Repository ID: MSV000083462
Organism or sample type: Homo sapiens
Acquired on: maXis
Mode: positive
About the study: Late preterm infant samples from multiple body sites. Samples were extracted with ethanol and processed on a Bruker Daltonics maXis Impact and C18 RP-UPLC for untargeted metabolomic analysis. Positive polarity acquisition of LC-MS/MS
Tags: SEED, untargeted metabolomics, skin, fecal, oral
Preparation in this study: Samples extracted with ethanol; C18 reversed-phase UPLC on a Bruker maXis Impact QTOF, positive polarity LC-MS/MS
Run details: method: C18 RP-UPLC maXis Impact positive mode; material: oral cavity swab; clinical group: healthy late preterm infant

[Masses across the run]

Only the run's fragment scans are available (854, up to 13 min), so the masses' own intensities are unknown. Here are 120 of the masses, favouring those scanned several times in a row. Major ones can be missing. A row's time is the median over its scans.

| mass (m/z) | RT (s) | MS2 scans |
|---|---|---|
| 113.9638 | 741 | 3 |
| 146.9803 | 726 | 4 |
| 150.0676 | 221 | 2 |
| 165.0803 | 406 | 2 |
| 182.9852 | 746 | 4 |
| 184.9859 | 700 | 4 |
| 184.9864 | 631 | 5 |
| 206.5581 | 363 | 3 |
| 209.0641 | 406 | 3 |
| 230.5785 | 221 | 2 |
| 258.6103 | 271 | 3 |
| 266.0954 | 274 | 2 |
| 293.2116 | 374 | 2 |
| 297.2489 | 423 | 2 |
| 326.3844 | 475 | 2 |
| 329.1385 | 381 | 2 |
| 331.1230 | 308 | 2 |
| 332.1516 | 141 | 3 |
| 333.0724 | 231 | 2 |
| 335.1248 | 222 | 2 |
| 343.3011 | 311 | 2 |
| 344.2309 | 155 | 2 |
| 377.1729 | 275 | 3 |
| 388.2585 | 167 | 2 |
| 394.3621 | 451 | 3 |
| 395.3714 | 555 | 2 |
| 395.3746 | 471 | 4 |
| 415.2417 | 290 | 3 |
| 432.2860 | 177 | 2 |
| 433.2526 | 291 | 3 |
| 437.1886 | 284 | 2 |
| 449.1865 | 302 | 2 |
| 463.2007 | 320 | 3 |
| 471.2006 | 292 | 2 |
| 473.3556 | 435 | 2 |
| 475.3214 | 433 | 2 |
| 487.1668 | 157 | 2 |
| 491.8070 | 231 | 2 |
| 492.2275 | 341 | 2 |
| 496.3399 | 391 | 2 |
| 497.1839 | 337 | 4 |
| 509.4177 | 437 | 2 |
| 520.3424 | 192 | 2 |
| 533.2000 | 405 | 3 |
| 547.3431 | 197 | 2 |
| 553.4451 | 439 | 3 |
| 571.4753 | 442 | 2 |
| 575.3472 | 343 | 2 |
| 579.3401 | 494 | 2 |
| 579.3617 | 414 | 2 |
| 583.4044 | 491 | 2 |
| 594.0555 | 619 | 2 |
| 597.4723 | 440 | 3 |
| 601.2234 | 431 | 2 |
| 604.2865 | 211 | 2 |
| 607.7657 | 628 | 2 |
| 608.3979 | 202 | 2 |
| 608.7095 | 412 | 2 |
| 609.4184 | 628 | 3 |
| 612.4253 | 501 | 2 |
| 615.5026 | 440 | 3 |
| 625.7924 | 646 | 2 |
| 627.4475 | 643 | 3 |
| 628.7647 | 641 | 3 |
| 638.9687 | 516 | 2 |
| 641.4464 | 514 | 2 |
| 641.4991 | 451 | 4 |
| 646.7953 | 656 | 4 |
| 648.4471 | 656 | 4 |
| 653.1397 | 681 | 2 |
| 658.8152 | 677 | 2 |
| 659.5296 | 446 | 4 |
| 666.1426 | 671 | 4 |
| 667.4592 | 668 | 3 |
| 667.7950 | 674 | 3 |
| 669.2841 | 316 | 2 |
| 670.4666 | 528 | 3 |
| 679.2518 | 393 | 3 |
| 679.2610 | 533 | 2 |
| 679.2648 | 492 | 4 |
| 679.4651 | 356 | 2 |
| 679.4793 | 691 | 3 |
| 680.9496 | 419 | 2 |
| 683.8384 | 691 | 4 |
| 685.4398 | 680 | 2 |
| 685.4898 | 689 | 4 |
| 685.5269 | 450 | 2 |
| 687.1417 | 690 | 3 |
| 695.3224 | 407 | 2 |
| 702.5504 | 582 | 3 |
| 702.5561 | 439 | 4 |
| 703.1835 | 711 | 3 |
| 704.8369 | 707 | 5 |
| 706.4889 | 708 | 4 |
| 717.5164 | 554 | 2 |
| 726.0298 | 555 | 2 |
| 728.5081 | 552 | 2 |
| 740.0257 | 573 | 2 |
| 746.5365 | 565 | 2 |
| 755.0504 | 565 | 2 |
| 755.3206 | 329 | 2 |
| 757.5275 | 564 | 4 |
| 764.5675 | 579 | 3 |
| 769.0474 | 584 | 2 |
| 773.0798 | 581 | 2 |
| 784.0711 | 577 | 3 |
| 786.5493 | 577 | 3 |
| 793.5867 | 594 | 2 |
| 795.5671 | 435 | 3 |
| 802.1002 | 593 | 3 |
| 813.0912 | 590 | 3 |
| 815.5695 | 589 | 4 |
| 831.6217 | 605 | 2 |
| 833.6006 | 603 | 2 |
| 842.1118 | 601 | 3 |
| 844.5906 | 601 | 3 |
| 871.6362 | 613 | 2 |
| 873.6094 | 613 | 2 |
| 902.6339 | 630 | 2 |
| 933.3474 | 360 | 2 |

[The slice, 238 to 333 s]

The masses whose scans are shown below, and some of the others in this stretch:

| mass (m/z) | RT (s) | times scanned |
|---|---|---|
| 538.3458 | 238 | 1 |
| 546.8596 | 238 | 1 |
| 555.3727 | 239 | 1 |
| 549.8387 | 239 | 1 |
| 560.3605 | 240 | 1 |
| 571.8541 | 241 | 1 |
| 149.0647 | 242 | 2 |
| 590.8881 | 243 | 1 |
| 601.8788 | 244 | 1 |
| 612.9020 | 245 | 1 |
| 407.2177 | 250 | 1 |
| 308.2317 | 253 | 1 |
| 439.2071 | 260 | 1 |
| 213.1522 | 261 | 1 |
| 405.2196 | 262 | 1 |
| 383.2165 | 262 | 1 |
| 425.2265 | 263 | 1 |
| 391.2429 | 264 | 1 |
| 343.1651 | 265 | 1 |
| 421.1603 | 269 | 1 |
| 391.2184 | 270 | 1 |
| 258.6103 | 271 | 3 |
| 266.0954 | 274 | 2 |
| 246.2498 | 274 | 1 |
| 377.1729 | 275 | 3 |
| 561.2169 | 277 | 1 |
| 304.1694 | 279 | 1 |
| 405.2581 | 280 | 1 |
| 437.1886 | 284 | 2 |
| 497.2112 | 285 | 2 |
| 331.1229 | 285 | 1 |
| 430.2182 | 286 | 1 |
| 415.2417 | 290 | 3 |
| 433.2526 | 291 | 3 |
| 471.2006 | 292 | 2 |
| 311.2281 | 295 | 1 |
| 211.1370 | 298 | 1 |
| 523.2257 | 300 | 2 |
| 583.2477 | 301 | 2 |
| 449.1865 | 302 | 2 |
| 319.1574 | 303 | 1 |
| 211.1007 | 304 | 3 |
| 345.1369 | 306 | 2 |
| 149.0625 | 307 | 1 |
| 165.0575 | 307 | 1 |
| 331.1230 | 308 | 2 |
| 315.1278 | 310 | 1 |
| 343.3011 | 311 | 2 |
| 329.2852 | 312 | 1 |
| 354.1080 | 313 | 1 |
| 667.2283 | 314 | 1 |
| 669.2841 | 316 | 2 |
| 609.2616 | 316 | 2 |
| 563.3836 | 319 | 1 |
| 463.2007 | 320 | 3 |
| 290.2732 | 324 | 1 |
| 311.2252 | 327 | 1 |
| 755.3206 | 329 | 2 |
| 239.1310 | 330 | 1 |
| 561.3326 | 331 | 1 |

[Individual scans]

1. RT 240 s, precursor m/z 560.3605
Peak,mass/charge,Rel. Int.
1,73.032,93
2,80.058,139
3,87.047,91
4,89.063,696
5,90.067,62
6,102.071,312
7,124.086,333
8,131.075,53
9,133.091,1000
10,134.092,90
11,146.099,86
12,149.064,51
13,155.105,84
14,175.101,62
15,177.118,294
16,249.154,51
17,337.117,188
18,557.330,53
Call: Ion formula probably C25H54NO12+. This spectrum alone may not be enough to confirm it. Much of the strong signal is not assigned to this ion.

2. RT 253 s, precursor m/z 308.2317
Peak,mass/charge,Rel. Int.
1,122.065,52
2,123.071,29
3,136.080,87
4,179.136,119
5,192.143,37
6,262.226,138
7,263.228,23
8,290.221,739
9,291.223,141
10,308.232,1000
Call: Neutral losses: H2O to 290.221, CH2O2 to 262.226. Ranked ion formulas (unconfirmed): C17H30N3O2+ 0.39. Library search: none.

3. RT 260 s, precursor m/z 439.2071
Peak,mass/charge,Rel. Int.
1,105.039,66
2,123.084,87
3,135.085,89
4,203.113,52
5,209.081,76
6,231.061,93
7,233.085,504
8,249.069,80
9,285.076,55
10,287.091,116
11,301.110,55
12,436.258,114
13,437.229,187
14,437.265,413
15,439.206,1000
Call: Ion formula probably C24H32NaO6+. Another ion of the same compound would help confirm this. Much of the strong signal is not assigned to this ion.

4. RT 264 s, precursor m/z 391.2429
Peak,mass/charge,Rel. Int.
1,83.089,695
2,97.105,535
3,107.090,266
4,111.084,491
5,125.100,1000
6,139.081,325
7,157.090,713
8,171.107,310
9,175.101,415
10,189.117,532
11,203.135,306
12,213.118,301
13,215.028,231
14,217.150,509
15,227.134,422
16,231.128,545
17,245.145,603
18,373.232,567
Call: Neutral losses: H2O to 373.232. Formula: undetermined. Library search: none.

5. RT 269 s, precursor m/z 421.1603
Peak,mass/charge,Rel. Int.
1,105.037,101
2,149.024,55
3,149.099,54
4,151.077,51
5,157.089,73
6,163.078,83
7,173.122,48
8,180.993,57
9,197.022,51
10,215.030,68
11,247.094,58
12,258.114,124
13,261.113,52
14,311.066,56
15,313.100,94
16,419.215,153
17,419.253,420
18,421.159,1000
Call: Ion formula probably C23H26NaO6+. Another ion of the same compound would help confirm this.

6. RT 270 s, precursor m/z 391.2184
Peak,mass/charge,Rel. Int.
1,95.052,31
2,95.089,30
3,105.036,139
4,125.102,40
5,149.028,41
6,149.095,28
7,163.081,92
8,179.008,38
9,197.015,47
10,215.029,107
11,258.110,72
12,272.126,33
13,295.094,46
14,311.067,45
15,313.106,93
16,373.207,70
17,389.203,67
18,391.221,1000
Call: Neutral losses: H2O to 373.207. Ion formula probably C19H32N2NaO5+. Another ion of the same compound would help confirm this.

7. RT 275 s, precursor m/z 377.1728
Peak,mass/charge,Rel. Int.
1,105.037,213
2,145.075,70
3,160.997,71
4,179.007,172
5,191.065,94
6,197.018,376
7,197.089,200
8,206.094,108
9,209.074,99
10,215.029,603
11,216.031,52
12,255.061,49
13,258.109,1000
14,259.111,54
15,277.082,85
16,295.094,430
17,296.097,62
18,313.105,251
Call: Ion formula probably C19H30KO5+. Another ion of the same compound would help confirm this. Much of the strong signal is not assigned to this ion.

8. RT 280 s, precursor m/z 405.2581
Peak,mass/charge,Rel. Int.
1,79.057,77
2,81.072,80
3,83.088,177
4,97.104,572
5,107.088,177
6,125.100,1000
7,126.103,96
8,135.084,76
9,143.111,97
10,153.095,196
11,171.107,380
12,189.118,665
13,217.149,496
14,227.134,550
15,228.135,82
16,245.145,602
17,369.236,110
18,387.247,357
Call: Neutral losses: H2O to 387.247, 2 H2O to 369.236. Formula: undetermined. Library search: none.

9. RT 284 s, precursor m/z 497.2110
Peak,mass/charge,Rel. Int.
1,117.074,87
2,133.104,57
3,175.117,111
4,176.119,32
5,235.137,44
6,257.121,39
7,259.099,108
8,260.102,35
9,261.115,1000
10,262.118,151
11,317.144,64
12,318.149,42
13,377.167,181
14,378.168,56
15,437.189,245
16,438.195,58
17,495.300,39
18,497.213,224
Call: Neutral losses: C2H4O2 to 437.189. Ranked ion formulas (unconfirmed): C27H33N2O5S+ 0.13. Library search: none.

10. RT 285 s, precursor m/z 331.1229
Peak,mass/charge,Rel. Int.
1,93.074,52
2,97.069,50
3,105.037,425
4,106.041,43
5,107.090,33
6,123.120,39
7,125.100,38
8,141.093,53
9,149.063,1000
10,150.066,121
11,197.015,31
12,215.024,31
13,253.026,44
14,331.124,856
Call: Fragments with one fitting formula: 141.093 C8H13O2+. Ranked ion formulas (unconfirmed): C16H19N4O2S+ 0.16. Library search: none.

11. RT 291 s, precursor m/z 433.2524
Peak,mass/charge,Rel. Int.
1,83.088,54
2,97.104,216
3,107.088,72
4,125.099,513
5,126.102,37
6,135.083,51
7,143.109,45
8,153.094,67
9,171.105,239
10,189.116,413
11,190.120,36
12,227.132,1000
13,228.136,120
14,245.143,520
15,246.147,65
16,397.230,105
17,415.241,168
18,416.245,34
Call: Neutral losses: H2O to 415.241, 2 H2O to 397.230. Formula: undetermined. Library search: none.

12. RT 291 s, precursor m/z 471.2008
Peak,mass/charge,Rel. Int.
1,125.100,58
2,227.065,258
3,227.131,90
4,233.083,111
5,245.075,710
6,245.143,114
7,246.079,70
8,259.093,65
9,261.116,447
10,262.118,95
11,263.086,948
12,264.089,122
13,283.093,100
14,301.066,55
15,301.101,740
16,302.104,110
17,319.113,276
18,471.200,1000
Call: Ion formula probably C24H32NaO8+. A better scan would help confirm this. Much of the strong signal is not assigned to this ion.

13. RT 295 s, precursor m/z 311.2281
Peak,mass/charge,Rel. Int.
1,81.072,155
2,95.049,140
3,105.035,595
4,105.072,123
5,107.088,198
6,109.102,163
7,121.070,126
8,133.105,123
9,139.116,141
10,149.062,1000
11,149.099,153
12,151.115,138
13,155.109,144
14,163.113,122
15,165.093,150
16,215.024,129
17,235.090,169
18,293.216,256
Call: Neutral losses: H2O to 293.216. Fragments with one fitting formula: 109.102 C8H13+, 81.072 C6H9+. Formula: undetermined. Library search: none.

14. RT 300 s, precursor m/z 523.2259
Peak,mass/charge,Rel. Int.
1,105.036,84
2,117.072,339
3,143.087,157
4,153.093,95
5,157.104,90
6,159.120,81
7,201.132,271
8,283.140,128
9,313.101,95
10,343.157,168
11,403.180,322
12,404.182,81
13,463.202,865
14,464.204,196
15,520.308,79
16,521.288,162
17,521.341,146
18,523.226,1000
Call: Neutral losses: C2H4O2 to 463.202. Formula: undetermined. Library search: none.

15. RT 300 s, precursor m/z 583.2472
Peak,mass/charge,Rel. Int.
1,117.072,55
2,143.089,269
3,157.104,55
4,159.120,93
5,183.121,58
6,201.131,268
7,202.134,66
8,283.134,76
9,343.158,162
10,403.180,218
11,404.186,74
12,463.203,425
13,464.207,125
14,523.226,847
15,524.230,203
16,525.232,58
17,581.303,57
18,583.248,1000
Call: Neutral losses: C2H4O2 to 523.226, C6H12O6 to 403.180. Formula: undetermined. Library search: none.

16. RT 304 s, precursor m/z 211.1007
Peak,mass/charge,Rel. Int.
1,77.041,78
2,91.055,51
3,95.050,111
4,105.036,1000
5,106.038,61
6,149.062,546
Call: Ranked ion formulas (unconfirmed): C8H19O4S+ 0.61. The first would be C8H18O4S as [M+H]+. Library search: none.

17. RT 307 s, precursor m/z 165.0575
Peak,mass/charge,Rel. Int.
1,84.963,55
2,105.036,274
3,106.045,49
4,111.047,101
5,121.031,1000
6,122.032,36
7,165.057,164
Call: Neutral losses: C2H4O2 to 105.036. Ranked ion formulas (unconfirmed): C6H13O3S+ 0.66. The first would be C6H12O3S as [M+H]+. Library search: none.

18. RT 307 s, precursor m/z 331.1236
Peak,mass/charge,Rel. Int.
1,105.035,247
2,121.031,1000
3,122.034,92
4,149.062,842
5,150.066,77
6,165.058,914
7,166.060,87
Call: Ranked ion formulas (unconfirmed): C16H19N4O2S+ 0.43. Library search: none.

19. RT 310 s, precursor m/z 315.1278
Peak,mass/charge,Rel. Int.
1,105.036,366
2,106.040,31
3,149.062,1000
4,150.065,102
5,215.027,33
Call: Ranked ion formulas (unconfirmed): C16H19N4OS+ 0.29. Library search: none.

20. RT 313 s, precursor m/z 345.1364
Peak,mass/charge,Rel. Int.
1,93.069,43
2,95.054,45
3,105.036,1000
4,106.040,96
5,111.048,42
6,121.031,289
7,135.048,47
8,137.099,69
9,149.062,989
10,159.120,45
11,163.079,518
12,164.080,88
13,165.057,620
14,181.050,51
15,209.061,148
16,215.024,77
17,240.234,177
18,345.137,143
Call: C19H21O6+; most likely C19H20O6 as [M+H]+. No structure assigned. Much of the strong signal is not assigned to this ion.

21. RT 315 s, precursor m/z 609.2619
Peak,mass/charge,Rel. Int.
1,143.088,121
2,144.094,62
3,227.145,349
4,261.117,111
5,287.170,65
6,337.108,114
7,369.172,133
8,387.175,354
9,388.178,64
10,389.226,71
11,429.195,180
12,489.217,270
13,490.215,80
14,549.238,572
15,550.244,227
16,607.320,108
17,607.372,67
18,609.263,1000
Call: Neutral losses: C2H4O2 to 549.238, C6H12O6 to 429.195. Formula: undetermined. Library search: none.

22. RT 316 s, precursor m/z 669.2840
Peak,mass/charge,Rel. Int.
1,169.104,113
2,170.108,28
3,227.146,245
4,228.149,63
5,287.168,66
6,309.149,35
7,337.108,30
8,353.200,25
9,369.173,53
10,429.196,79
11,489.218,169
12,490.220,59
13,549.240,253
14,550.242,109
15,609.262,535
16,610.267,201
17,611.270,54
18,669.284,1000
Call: Neutral losses: C2H4O2 to 609.262, C6H12O6 to 489.218. Formula: undetermined. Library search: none.

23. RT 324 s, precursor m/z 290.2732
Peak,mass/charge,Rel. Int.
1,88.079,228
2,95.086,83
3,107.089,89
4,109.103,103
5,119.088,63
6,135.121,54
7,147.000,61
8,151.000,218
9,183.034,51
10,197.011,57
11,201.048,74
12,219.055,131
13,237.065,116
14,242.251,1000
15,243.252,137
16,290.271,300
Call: Formula: undetermined. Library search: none.

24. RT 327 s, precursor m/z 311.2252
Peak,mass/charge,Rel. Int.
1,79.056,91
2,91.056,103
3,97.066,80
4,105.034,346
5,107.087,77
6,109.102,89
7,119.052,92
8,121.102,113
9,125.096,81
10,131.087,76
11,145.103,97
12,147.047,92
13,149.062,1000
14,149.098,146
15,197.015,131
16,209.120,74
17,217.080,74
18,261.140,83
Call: The ion is C18H31O4+. A better scan would help confirm this.

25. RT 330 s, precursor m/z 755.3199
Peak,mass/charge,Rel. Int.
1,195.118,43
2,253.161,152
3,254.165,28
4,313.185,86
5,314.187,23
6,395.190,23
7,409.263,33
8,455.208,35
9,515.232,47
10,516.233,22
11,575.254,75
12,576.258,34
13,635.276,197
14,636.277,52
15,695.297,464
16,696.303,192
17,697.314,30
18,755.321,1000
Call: Neutral losses: C2H4O2 to 695.297, C6H12O6 to 575.254. Ion formula probably C34H52NaO17+.

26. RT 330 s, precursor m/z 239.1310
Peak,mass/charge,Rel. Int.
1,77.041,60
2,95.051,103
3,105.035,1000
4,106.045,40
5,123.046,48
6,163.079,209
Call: C13H19O4+; most likely C13H18O4 as [M+H]+. No structure assigned. A better scan would help confirm this.
Possible structures for C13H18O4 [M+H]+ (probability): 9% 1-(2-hydroxypropoxy)propan-2-yl benzoate, CC(O)COCC(C)OC(=O)c1ccccc1 | 7% 3-(3-hydroxypropoxy)propyl benzoate, O=C(OCCCOCCCO)c1ccccc1 | 5% 2-(2-hydroxypropoxy)propyl benzoate, CC(O)COC(C)COC(=O)c1ccccc1 | 4% 1-(1-hydroxypropan-2-yloxy)propan-2-yl benzoate, CC(CO)OCC(C)OC(=O)c1ccccc1 | 3% 2-(1-hydroxypropan-2-yloxy)propyl benzoate, CC(CO)OC(C)COC(=O)c1ccccc1 | 72% none of these

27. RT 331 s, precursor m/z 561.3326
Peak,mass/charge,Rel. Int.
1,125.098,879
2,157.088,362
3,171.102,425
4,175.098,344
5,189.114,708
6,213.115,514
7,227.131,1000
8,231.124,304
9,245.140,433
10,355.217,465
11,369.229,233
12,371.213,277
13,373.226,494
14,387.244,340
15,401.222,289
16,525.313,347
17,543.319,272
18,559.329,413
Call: Neutral losses: H2O to 543.319, 2 H2O to 525.313. Ion formula probably C28H49O11+.

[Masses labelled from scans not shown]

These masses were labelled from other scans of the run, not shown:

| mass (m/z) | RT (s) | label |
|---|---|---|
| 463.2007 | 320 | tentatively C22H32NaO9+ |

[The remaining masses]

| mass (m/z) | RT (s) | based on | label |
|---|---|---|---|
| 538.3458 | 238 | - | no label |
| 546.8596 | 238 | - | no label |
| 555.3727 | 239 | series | probably a PEG-type polymer or detergent, one of a series 44.026 Da apart in neutral mass |
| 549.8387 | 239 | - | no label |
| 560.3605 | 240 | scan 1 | tentatively C25H54NO12+ (the spectrum may be mixed), in a PEG-type series, so probably a contaminant |
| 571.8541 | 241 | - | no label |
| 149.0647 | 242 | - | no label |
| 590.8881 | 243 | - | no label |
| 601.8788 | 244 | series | probably a PEG-type polymer or detergent, one of a series 44.026 Da apart in neutral mass |
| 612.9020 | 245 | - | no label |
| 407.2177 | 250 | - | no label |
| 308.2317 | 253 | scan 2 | no label |
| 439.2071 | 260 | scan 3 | tentatively C24H32NaO6+ (the spectrum may be mixed) |
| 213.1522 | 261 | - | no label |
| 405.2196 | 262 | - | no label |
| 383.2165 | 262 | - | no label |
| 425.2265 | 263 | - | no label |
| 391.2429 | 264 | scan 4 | no label |
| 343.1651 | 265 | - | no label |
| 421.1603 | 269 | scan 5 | tentatively C23H26NaO6+ |
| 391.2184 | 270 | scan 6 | tentatively C19H32N2NaO5+ |
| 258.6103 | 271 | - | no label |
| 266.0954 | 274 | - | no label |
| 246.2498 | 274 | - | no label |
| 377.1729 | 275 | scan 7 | tentatively C19H30KO5+ (the spectrum may be mixed) |
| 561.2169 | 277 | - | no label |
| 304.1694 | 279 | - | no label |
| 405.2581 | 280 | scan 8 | no label |
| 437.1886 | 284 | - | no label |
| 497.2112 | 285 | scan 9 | no label |
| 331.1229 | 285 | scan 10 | no label |
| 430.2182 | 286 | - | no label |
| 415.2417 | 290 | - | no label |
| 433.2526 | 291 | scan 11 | no label |
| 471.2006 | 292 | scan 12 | tentatively C24H32NaO8+ (the spectrum may be mixed) |
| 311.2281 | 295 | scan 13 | no label |
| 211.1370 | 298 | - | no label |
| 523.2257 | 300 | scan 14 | no label |
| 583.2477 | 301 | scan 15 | no label |
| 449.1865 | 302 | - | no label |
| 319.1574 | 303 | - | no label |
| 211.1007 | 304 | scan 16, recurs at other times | no label (perhaps background, or a peak's tail) |
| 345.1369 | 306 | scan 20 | probably C19H20O6 [M+H]+ (the spectrum may be mixed) |
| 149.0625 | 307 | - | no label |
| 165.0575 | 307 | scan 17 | no label |
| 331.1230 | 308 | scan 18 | no label |
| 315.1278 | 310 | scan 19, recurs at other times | no label (perhaps background, or a peak's tail) |
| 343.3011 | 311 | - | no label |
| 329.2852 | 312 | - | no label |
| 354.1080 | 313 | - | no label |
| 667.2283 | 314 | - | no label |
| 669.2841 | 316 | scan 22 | no label |
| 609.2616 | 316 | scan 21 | no label |
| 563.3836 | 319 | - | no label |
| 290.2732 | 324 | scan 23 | no label |
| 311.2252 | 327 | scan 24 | probably C18H31O4+ |
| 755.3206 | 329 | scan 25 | tentatively C34H52NaO17+ |
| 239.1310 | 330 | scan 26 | probably C13H18O4 [M+H]+ |
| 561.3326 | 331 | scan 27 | tentatively C28H49O11+ |